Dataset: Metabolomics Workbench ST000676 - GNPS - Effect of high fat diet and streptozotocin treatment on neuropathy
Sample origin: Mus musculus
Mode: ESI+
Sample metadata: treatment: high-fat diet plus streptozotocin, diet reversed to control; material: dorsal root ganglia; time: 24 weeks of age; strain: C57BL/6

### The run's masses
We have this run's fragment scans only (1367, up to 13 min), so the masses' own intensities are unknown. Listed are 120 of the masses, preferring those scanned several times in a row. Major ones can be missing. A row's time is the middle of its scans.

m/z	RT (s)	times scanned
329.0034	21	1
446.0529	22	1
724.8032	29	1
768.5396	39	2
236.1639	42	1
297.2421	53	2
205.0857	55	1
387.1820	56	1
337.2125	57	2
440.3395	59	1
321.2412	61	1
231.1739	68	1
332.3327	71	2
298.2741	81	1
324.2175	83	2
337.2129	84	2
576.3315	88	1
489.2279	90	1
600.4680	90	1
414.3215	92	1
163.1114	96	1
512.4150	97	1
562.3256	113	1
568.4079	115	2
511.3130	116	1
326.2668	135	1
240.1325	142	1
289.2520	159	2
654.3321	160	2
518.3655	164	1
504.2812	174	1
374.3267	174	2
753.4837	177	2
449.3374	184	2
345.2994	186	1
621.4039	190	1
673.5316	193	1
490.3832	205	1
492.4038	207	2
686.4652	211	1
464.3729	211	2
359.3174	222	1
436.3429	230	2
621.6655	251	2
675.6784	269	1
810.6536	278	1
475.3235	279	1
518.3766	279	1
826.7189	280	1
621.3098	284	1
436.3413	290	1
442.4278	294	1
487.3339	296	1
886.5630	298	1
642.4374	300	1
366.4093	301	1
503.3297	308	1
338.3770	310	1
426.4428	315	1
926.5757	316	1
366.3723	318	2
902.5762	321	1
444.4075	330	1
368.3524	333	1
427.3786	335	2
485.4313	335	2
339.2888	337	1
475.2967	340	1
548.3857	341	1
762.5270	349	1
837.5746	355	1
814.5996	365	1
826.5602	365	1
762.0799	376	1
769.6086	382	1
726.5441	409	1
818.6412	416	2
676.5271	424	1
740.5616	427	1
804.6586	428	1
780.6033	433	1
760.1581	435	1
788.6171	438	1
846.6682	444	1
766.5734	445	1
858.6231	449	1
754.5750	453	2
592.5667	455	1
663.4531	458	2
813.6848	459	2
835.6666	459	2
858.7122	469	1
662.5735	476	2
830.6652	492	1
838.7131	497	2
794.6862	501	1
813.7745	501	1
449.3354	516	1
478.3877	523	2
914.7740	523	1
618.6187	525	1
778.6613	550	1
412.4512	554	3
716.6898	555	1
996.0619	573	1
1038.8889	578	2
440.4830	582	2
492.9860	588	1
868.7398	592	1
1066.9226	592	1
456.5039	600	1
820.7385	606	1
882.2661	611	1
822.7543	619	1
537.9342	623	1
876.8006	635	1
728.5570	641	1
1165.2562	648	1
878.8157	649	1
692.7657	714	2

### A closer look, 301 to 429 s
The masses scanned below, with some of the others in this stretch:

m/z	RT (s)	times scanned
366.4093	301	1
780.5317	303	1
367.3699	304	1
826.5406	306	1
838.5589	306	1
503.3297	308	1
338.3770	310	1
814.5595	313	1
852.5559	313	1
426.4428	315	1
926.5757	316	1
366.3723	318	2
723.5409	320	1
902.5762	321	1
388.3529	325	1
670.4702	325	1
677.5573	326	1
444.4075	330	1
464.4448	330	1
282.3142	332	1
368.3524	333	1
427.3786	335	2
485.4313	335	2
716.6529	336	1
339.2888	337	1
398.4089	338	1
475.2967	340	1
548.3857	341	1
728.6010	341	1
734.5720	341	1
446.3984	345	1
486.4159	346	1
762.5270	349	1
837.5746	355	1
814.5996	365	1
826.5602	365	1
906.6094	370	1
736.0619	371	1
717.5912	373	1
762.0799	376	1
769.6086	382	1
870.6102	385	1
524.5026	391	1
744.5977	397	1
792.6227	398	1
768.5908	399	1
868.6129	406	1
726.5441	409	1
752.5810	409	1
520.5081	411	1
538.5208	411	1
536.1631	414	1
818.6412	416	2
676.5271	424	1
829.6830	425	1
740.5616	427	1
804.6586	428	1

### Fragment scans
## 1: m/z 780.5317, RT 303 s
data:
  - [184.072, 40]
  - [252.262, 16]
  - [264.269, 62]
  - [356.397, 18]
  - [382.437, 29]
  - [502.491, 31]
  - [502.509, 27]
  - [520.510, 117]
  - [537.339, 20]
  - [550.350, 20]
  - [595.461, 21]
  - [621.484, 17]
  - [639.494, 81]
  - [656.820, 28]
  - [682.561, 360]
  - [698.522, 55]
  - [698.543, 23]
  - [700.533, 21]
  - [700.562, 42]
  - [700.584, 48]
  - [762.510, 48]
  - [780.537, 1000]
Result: Neutral losses: HPO3 to 700.562. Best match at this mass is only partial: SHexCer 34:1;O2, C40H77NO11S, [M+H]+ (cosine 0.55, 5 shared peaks).

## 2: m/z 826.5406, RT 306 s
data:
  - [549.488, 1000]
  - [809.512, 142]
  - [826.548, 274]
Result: PI 32:1, C41H77O13P, [M+NH4]+; phosphatidylinositol by its class-specific fragments.
Fragment ions:
826.548 = C41H81NO13P+ precursor
809.512 = C41H78O13P+
549.488 = C35H65O4+

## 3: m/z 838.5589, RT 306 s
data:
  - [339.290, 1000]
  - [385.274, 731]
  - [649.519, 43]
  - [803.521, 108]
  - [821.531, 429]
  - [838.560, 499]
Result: Tentative composition C46H81NO10P+.
Fragment ions:
838.560 = C46H81NO10P+ precursor
821.531 = C46H78O10P+
803.521 = C46H76O9P+
385.274 = C25H37O3+
339.290 = C21H39O3+

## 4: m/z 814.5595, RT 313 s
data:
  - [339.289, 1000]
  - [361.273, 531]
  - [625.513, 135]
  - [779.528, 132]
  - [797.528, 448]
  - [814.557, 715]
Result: Ion C44H81NO10P+, likely [M+NH4]+ of C44H77O10P; structure open. (p = 0.99). Likely class: Glycerophospholipids.
Fragment ions:
814.557 = C44H81NO10P+ precursor
797.528 = C44H78O10P+
779.528 = C44H76O9P+
361.273 = C23H37O3+
339.289 = C21H39O3+

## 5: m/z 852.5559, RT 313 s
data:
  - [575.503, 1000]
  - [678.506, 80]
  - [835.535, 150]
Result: [M+NH4]+ of PI 34:2, C43H79O13P (rule-based lipid annotation).
Fragment ions:
835.535 = C43H80O13P+
678.506 = C36H73NO8P+
575.503 = C37H67O4+

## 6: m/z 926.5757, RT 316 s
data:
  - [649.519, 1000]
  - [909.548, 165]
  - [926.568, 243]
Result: Ion C49H85NO13P+, likely [M+NH4]+ of C49H81O13P; structure open. (p = 1.00). Likely class: Glycerophospholipids.
Fragment ions:
926.568 = C49H85NO13P+ precursor
909.548 = C49H82O13P+

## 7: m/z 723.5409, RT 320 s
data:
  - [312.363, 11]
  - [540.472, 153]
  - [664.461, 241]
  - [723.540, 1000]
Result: Ion C39H77N2NaO6P+, likely [M+Na]+ of C39H77N2O6P; structure open. (p = 0.97). Likely class: Sphingolipids.
Fragment ions:
723.540 = C39H77N2NaO6P+ precursor
664.461 = C36H68NNaO6P+
312.363 = C21H46N+

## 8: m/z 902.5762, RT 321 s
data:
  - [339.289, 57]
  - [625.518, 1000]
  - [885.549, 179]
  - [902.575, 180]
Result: Ion C47H85NO13P+, likely [M+NH4]+ of C47H81O13P; structure open. (p = 1.00).
Fragment ions:
902.575 = C47H85NO13P+ precursor
885.549 = C47H82O13P+
339.289 = C21H39O3+

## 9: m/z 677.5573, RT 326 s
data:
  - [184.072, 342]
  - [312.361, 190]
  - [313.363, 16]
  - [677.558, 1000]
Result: Level 3: SM 32:0;O2 | C37H77N2O6P | [M+H]+.
Fragment ions:
677.558 = C37H78N2O6P+ precursor
312.361 = C21H46N+
184.072 = C5H15NO4P+

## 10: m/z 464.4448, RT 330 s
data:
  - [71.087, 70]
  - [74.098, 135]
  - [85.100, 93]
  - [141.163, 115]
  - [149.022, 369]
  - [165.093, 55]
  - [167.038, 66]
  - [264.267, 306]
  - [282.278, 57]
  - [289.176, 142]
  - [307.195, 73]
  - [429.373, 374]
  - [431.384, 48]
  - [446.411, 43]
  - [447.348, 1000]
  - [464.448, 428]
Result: The ion is best explained as C30H58NO2+.
Fragment ions:
464.448 = C30H58NO2+ precursor
282.278 = C18H36NO+
264.267 = C18H34N+
141.163 = C10H21+
85.100 = C6H13+
71.087 = C5H11+

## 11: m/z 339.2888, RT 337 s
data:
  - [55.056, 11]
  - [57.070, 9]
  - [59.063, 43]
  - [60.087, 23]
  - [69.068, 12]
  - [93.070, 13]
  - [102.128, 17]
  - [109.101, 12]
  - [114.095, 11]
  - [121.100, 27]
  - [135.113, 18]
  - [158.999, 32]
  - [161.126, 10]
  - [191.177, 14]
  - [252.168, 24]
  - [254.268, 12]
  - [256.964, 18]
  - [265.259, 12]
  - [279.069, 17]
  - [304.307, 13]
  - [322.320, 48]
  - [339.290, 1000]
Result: Small ions: 102.128 C6H16N+, 93.070 C7H9+, 57.070 C4H9+.

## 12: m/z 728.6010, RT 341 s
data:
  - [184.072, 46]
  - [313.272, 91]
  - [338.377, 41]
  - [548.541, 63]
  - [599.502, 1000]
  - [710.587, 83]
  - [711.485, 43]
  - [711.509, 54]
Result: Composition C42H82NO8+; not identified further. (p = 0.97).
Fragment ions:
710.587 = C42H80NO7+
599.502 = C39H67O4+
548.541 = C36H70NO2+
338.377 = C23H48N+
313.272 = C19H37O3+

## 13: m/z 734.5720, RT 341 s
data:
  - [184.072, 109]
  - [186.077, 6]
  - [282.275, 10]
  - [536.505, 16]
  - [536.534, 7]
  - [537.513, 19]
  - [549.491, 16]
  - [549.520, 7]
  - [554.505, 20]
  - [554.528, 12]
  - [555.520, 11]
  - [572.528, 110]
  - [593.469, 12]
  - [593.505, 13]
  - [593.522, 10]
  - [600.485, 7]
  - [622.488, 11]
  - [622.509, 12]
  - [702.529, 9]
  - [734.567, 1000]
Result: PC 32:0, C40H80NO8P, [M+H]+; phosphatidylcholine by its class-specific fragments.
Fragment ions:
734.567 = C40H81NO8P+ precursor
593.522 = C34H74O5P+
593.505 = C37H70O3P+
554.528 = C38H68NO+
549.520 = C36H69O3+
536.505 = C34H66NO3+
184.072 = C5H15NO4P+

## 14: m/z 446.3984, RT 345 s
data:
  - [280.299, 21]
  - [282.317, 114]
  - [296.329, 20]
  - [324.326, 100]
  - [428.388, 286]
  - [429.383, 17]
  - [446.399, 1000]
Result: Composition C29H52NO2+; not identified further. (p = 0.99).
Fragment ions:
446.399 = C29H52NO2+ precursor
428.388 = C29H50NO+
324.326 = C21H42NO+
296.329 = C20H42N+
282.317 = C19H40N+
280.299 = C19H38N+

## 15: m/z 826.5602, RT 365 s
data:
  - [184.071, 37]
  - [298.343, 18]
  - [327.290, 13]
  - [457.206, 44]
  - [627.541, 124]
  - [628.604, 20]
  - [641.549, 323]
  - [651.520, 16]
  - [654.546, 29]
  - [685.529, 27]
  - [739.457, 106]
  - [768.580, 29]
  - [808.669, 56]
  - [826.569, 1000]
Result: Level 3: PS 39:4 | C45H80NO10P | [M+H]+.
Fragment ions:
739.457 = C40H68O10P+
651.520 = C39H71O7+
641.549 = C42H73O4+
628.604 = C42H78NO2+
327.290 = C20H39O3+

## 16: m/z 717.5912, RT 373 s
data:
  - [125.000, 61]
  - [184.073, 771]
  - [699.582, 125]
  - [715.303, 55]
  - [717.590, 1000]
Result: [M+H]+ of SM 35:1;O2, C40H81N2O6P (rule-based lipid annotation).
Fragment ions:
717.590 = C40H82N2O6P+ precursor
699.582 = C40H80N2O5P+
184.073 = C5H15NO4P+
125.000 = C2H6O4P+

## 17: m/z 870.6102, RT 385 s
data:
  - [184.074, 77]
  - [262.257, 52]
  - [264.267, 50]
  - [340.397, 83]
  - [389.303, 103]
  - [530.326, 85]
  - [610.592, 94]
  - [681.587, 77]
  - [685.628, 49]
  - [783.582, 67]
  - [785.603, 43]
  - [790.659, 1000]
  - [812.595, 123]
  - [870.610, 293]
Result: A weak lead: SHexCer 42:3;O2, C48H89NO11S, [M+H-H2O]+. This ion alone may not settle the call. (p = 0.52).
Fragment ions:
870.610 = C48H88NO10S+ precursor
790.659 = C48H88NO7+
681.587 = C42H81O4S+
389.303 = C25H41O3+
264.267 = C18H34N+

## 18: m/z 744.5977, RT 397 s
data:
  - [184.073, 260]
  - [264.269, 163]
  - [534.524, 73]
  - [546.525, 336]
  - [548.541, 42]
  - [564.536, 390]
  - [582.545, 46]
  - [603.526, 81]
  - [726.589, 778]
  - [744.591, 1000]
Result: Formula only (level 4): C42H81NO9, [M+H]+.
Fragment ions:
744.591 = C42H82NO9+ precursor
726.589 = C42H80NO8+
582.545 = C36H72NO4+
564.536 = C36H70NO3+
548.541 = C36H70NO2+
546.525 = C36H68NO2+
534.524 = C35H68NO2+
264.269 = C18H34N+

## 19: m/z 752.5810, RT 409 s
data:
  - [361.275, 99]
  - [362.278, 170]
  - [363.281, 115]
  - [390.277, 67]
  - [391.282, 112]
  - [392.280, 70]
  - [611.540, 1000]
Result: Formula candidates: C40H83NO9P+ 0.35.

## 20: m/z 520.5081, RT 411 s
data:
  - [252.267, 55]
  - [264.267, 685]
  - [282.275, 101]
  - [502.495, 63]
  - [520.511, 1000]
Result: Composition C34H66NO2+; not identified further. (p = 1.00). Likely class: Sphingolipids.
Fragment ions:
520.511 = C34H66NO2+ precursor
502.495 = C34H64NO+
264.267 = C18H34N+
252.267 = C17H34N+

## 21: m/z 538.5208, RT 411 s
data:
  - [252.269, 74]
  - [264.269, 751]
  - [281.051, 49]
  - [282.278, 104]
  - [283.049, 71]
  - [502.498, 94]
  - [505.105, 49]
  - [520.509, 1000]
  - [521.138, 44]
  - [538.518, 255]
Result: ceramide; Cer 18:1;O2/16:0; C34H67NO3; [M+H]+. Double-bond positions are not determined.
Fragment ions:
538.518 = C34H68NO3+ precursor
520.509 = C34H66NO2+
502.498 = C34H64NO+
282.278 = C18H36NO+
264.269 = C18H34N+
252.269 = C17H34N+

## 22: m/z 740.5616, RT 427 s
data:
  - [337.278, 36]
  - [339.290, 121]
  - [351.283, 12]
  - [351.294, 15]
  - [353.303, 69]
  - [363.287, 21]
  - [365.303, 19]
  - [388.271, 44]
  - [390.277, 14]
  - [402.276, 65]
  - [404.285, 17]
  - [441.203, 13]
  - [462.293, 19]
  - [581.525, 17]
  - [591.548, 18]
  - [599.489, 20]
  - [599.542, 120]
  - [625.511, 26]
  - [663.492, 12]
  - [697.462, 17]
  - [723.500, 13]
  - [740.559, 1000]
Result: Tentative composition C42H79NO7P+.
Fragment ions:
740.559 = C42H79NO7P+ precursor
599.542 = C40H71O3+
581.525 = C40H69O2+
365.303 = C23H41O3+
363.287 = C23H39O3+
353.303 = C22H41O3+
339.290 = C21H39O3+

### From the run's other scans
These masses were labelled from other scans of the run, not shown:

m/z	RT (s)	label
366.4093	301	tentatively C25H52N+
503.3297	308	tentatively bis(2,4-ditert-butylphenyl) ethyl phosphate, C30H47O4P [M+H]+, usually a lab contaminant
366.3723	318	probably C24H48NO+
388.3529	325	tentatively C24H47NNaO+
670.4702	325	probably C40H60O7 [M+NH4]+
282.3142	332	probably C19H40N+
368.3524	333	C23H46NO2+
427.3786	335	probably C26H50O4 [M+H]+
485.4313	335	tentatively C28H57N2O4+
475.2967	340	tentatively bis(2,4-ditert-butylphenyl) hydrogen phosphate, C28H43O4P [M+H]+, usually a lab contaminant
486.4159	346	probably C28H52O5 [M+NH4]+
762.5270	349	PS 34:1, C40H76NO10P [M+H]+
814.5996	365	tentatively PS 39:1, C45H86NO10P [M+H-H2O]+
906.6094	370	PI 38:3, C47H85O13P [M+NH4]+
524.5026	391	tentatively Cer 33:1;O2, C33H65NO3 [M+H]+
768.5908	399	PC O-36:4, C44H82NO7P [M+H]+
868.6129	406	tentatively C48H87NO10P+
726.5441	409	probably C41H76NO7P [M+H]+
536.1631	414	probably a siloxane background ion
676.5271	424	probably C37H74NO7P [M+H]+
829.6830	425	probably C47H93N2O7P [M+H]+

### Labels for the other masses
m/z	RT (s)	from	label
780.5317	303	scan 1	no label
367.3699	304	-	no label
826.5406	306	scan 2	PI 32:1, C41H77O13P [M+NH4]+
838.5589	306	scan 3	tentatively C46H81NO10P+
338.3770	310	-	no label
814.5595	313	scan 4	probably C44H77O10P [M+NH4]+
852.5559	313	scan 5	PI 34:2, C43H79O13P [M+NH4]+
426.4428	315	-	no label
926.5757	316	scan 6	probably C49H81O13P [M+NH4]+
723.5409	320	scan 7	probably C39H77N2O6P [M+Na]+
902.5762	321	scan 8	probably C47H81O13P [M+NH4]+
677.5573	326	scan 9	SM 32:0;O2, C37H77N2O6P [M+H]+
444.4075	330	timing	probably [M+NH4]+ of the molecule that gives 427.3786 (C26H50O4)
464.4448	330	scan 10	C30H58NO2+
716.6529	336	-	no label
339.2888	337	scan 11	no label
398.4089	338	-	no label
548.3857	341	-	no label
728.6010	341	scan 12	C42H82NO8+
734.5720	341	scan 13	PC 32:0, C40H80NO8P [M+H]+
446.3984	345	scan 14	C29H52NO2+
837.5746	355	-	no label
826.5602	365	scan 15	PS 39:4, C45H80NO10P [M+H]+
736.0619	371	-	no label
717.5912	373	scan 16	SM 35:1;O2, C40H81N2O6P [M+H]+
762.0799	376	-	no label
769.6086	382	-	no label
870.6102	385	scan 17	tentatively SHexCer 42:3;O2, C48H89NO11S [M+H-H2O]+
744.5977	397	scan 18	probably C42H81NO9 [M+H]+
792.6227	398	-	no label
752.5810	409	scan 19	no label
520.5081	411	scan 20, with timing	probably [M+H-H2O]+ of the molecule that gives 538.5208 (Cer 18:1;O2/16:0)
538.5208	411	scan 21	Cer 18:1;O2/16:0, C34H67NO3 [M+H]+
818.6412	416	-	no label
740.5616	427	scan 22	tentatively C42H79NO7P+
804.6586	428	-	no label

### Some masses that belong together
- At 335 s, 2 masses probably come from one molecule, C26H50O4: 427.3786 [M+H]+ and 444.4075 [M+NH4]+.
- At 411 s, 2 masses probably come from one molecule, Cer 18:1;O2/16:0 (C34H67NO3): 538.5208 [M+H]+ and 520.5081 [M+H-H2O]+.